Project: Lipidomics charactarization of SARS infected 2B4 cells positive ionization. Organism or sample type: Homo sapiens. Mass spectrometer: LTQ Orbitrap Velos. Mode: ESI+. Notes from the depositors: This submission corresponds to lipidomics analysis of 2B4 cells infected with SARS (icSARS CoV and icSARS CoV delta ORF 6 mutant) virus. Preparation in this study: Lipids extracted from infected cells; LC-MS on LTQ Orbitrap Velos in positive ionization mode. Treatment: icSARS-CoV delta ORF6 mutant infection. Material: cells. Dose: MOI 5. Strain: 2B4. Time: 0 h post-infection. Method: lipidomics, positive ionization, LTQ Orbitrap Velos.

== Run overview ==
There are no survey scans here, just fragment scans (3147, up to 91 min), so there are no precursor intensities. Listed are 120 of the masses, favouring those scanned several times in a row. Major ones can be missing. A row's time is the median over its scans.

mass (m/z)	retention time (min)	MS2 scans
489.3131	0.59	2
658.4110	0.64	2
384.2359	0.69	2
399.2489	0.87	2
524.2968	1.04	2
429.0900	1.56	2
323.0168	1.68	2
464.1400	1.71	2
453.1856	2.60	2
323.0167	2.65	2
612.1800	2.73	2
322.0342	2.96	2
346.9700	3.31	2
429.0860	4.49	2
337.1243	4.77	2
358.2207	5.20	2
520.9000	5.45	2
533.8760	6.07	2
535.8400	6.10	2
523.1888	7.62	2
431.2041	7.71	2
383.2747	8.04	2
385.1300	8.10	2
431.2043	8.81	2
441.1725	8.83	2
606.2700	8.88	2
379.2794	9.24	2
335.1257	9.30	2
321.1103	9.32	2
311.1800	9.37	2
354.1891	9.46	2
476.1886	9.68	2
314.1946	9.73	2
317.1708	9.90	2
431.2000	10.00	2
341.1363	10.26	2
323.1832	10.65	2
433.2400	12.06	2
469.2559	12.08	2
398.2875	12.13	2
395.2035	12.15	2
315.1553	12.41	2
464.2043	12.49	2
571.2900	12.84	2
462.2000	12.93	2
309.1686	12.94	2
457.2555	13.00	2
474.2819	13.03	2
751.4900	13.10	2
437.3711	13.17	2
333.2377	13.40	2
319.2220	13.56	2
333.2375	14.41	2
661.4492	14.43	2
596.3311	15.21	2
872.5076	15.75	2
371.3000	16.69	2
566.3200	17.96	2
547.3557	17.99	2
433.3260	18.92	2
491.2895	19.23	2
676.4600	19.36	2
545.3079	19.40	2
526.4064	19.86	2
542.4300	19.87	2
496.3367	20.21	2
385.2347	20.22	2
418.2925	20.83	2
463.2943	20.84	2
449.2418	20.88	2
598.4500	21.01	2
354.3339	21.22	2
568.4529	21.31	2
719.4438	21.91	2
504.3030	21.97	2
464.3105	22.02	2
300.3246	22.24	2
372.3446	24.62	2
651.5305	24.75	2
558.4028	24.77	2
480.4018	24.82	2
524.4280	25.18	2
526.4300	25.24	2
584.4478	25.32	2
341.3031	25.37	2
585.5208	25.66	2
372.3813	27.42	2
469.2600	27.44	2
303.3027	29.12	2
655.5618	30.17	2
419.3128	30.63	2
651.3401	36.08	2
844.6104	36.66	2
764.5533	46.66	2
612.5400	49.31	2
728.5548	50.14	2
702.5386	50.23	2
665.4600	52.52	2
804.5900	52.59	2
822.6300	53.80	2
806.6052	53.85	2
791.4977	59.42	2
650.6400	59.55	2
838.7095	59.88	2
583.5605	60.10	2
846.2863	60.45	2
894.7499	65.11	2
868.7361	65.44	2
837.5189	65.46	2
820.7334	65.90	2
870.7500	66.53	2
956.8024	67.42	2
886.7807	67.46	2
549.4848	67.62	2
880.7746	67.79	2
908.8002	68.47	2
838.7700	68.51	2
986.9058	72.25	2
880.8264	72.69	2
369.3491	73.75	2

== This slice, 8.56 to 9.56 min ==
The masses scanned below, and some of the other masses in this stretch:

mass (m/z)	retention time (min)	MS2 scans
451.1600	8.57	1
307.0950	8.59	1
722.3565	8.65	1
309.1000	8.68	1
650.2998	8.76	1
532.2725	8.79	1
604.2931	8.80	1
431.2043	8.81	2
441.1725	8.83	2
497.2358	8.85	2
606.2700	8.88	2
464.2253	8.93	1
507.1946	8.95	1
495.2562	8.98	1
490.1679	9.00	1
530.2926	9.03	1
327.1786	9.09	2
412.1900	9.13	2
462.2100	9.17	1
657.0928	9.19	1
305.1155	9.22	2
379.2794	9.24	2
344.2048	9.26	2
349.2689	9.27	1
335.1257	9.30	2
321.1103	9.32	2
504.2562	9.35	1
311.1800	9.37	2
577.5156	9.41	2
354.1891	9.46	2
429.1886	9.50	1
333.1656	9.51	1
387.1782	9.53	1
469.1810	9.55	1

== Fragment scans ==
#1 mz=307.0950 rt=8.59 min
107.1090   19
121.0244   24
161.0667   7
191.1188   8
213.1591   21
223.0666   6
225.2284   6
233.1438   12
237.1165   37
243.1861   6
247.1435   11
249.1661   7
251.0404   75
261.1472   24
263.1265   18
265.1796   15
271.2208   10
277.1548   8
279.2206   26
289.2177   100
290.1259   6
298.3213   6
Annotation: Ion formula probably C19H15O4+. This scan alone may not settle the call. Much of the strong signal is not assigned to this ion.

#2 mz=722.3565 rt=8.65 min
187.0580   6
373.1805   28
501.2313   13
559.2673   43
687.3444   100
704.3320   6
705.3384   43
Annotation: Ion formula probably C33H56NO16+. This scan alone may not settle the call. (p = 0.81).
Annotated peaks:
  373.1805 C28H23N+•
  501.2313 C24H37O11+
  687.3444 C33H53NO14+•

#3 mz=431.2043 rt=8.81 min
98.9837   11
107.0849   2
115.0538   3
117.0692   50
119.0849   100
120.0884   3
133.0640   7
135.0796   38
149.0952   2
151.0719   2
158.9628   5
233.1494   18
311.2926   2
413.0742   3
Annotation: Ion formula probably C24H31O7+. (p = 0.63).
Annotated peaks:
  117.0692 C9H9+
  119.0849 C9H11+
  133.0640 C9H9O+
  135.0796 C9H11O+

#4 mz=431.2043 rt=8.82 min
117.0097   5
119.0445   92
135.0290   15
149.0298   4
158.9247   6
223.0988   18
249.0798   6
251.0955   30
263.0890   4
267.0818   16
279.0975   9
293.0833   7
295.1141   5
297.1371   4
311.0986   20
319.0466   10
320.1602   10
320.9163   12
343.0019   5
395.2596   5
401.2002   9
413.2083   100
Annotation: The ion is C24H31O7+. This scan alone may not settle the call. Much of the strong signal is not assigned to this ion.

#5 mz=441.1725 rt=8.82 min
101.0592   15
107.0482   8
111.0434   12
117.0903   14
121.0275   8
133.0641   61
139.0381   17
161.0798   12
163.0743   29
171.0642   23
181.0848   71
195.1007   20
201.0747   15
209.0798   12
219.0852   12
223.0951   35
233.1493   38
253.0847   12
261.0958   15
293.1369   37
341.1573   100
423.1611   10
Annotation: Ion formula probably C21H29O10+. This scan alone may not settle the call. (p = 0.69).
Annotated peaks:
  101.0592 C5H9O2+
  107.0482 C7H7O+
  111.0434 C6H7O2+
  117.0903 C6H13O2+
  121.0275 C7H5O2+
  133.0641 C9H9O+
  139.0381 C7H7O3+
  161.0798 C7H13O4+
  163.0743 C10H11O2+
  171.0642 C8H11O4+
  181.0848 C10H13O3+
  195.1007 C11H15O3+
  201.0747 C9H13O5+
  209.0798 C11H13O4+
  219.0852 C9H15O6+
  223.0951 C12H15O4+
  261.0958 C11H17O7+
  293.1369 C16H21O5+
  341.1573 C17H25O7+
  423.1611 C21H27O9+ loss of H2O
Ranked candidates for C21H28O10 [M+H]+:
  0.27 Picrodendrin A, COC(CO)=C1CC2(OC1=O)C1OC1C1(O)C3C(=O)OC(C(OC)C21C)C3(O)C(C)C
  0.73 not listed

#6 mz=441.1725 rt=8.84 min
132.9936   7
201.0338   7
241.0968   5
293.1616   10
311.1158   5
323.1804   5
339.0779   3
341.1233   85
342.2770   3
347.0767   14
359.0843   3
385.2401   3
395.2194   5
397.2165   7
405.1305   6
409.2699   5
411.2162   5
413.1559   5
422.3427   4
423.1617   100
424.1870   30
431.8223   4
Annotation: Ion formula probably C21H29O10+. This scan alone may not settle the call.

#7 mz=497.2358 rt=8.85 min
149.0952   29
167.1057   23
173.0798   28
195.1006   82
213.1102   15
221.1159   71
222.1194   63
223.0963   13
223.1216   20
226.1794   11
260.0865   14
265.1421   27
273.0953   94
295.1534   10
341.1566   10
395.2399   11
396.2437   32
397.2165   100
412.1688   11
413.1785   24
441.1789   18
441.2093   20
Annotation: No formula scored well. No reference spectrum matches.

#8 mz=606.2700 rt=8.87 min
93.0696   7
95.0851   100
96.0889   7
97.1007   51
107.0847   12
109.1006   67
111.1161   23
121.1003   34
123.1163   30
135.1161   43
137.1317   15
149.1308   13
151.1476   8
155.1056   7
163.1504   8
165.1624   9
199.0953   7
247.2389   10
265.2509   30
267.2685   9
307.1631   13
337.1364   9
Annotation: Fragments with one fitting formula: 165.1624 C12H21+, 151.1476 C11H19+, 137.1317 C10H17+, 135.1161 C10H15+, 123.1163 C9H15+, 121.1003 C9H13+, 111.1161 C8H15+, 109.1006 C8H13+, 107.0847 C8H11+, 97.1007 C7H13+, 95.0851 C7H11+, 93.0696 C7H9+. Ranked ion formulas (unconfirmed): C22H44N3O16+ 0.14. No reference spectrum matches.

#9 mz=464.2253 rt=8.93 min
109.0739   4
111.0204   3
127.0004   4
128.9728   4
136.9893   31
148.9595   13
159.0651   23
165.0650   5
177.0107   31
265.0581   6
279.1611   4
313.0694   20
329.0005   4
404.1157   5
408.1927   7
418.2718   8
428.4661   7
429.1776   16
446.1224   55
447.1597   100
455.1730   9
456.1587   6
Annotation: Ion formula probably C24H34NO8+. This scan alone may not settle the call. Much of the strong signal is not assigned to this ion.

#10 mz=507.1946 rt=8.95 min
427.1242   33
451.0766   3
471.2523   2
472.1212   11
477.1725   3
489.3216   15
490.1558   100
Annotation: Ranked ion formulas (unconfirmed): C24H31N2O10+ 0.21. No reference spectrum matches.

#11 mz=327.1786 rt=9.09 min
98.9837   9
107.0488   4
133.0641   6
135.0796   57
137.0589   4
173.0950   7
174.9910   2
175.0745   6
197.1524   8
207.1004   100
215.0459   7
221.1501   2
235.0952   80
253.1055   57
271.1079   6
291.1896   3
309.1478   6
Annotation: Likely formula C17H26O6 ([M+H]+, ion C17H27O6+). This scan alone may not settle the call. (p = 0.80).
Annotated peaks:
  133.0641 C9H9O+
  135.0796 C9H11O+
  173.0950 C12H13O+
  175.0745 C11H11O2+
  197.1524 C12H21O2+
  207.1004 C12H15O3+
  253.1055 C13H17O5+ loss of C4H10O

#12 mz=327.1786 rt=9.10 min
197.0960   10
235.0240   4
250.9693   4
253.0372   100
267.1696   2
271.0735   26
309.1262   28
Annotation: Ion formula probably C17H27O6+. This scan alone may not settle the call. Much of the strong signal is not assigned to this ion.

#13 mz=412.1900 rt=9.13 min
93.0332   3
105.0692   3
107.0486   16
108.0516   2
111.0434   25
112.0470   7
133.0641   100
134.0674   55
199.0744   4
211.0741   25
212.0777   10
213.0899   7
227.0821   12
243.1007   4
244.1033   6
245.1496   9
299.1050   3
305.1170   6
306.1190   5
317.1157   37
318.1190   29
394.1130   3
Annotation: Fragments with one fitting formula: 111.0434 C6H7O2+, 107.0486 C7H7O+. No formula scored well. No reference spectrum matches.

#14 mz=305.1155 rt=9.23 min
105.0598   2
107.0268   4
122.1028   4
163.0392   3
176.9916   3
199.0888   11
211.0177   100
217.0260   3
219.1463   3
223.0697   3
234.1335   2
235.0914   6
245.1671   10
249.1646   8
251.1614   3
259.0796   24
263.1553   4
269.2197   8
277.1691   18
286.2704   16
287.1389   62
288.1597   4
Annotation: Ion formula probably C20H17O3+. This scan alone may not settle the call. Much of the strong signal is not assigned to this ion.

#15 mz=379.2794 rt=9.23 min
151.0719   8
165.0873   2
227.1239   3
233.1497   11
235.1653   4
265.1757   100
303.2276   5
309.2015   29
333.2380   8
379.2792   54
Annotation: Ranked ion formulas (unconfirmed): C21H40NaO4+ 0.22. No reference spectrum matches.

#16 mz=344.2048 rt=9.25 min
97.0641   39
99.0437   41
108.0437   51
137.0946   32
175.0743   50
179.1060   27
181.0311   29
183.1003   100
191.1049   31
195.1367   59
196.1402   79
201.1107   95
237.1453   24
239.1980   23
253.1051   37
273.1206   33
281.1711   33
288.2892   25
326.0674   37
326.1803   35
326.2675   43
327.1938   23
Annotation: Ion formula probably C17H30NO6+. (p = 0.86).
Annotated peaks:
  97.0641 C6H9O+
  99.0437 C5H7O2+
  137.0946 C9H13O+
  175.0743 C11H11O2+
  179.1060 C11H15O2+
  183.1003 C10H15O3+
  195.1367 C12H19O2+
  201.1107 C10H17O4+
  273.1206 C12H19NO6+•

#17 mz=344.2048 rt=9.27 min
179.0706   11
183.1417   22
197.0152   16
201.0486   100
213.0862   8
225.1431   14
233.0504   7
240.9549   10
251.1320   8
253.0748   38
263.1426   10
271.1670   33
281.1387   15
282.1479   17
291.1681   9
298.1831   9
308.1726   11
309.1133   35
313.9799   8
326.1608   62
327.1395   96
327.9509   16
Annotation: Ion formula probably C17H30NO6+. This scan alone may not settle the call. Much of the strong signal is not assigned to this ion.

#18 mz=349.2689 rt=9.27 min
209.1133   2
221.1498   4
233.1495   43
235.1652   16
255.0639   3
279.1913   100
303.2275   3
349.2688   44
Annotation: Ranked ion formulas (unconfirmed): C20H38NaO3+ 0.22. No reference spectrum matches.

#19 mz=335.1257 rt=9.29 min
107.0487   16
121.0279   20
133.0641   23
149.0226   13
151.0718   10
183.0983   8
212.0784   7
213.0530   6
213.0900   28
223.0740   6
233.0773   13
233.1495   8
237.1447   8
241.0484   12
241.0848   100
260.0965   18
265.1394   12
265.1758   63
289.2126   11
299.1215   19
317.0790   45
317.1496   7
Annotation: Ion formula probably C21H19O4+. (p = 0.59).
Annotated peaks:
  107.0487 C7H7O+
  121.0279 C7H5O2+
  133.0641 C9H9O+
  149.0226 C8H5O3+
  213.0530 C13H9O3+
  213.0900 C14H13O2+
  223.0740 C15H11O2+
  241.0484 C14H9O4+ loss of C7H10
  241.0848 C15H13O3+ loss of C6H6O

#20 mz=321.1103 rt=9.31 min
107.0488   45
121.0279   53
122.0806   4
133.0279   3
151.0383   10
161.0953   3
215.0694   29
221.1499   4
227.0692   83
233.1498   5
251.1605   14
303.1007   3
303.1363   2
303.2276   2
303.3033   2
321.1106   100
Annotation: Likely formula C20H16O4 ([M+H]+, ion C20H17O4+). (p = 0.89).
Annotated peaks:
  107.0488 C7H7O+
  121.0279 C7H5O2+
  151.0383 C8H7O3+
  215.0694 C13H11O3+
  227.0692 C14H11O3+ loss of C6H6O
  321.1106 C20H17O4+ (precursor)

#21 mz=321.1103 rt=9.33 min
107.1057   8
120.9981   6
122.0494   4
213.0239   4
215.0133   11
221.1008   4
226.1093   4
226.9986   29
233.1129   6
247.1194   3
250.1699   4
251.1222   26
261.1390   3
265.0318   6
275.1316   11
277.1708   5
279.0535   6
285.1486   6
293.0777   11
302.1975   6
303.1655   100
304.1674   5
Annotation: The ion is C20H17O4+. This scan alone may not settle the call. Much of the strong signal is not assigned to this ion.

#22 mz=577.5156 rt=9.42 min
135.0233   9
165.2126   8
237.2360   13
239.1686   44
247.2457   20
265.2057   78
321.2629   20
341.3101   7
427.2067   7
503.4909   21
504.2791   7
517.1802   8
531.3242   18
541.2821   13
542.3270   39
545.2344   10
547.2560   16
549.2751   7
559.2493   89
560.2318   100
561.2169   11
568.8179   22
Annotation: The ion is C37H69O4+. This scan alone may not settle the call. Much of the strong signal is not assigned to this ion.

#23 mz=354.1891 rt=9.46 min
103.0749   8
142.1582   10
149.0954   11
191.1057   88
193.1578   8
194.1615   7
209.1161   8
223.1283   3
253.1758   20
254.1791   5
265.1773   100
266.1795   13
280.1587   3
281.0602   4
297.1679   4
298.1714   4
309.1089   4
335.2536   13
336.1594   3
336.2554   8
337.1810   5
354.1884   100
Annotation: Ranked ion formulas (unconfirmed): C18H28NO6+ 0.51. Under C18H28NO6+: fragment formulas: 265.1773 C16H25O3+, 209.1161 C12H17O3+, 193.1578 C13H21O+, 191.1057 C12H15O2+, 149.0954 C10H13O+, 103.0749 C5H11O2+. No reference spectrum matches.

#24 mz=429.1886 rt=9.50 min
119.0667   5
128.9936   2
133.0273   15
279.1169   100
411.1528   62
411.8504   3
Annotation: Ion formula probably C24H29O7+. This scan alone may not settle the call. (p = 0.75).
Annotated peaks:
  133.0273 C8H5O2+
  279.1169 C22H15+

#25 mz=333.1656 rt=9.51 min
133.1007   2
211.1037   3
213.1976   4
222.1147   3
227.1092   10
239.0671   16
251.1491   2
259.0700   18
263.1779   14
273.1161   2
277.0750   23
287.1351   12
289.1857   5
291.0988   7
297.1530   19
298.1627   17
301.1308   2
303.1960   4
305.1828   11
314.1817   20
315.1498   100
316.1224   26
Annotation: Ion formula probably C17H26NaO5+. This scan alone may not settle the call. Much of the strong signal is not assigned to this ion.

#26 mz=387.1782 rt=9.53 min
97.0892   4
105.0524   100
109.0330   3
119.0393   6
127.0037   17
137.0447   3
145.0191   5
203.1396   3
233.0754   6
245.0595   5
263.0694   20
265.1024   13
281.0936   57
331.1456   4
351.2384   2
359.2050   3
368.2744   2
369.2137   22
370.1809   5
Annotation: Ion formula probably C22H27O6+. This scan alone may not settle the call. Much of the strong signal is not assigned to this ion.

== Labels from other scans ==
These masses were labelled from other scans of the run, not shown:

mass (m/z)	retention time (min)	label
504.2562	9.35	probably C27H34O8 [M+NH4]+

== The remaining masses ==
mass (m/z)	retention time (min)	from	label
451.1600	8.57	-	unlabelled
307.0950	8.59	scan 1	tentatively C19H15O4+ (the spectrum may be mixed)
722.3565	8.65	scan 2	tentatively C33H56NO16+
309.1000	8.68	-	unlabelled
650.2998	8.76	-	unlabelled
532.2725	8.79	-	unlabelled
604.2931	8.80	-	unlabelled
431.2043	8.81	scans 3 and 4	tentatively C24H31O7+
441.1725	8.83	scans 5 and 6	tentatively C21H29O10+
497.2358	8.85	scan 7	unlabelled
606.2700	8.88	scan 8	unlabelled
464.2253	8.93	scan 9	tentatively C24H34NO8+ (the spectrum may be mixed)
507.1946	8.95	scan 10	unlabelled
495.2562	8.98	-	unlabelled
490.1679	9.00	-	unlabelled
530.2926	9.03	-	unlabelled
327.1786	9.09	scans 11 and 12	probably C17H26O6 [M+H]+
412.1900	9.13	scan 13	unlabelled
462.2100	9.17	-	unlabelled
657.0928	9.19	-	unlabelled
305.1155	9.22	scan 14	tentatively C20H17O3+ (the spectrum may be mixed)
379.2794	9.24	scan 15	unlabelled
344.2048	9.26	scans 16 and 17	tentatively C17H30NO6+
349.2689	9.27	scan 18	unlabelled
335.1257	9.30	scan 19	tentatively C21H19O4+
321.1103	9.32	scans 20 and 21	probably C20H16O4 [M+H]+
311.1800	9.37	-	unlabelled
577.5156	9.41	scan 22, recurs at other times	probably C37H69O4+ (the spectrum may be mixed) (perhaps background, or a peak's tail)
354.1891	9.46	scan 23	unlabelled
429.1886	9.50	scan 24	tentatively C24H29O7+
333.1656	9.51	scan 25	tentatively C17H26NaO5+ (the spectrum may be mixed)
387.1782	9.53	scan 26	tentatively C22H27O6+ (the spectrum may be mixed)
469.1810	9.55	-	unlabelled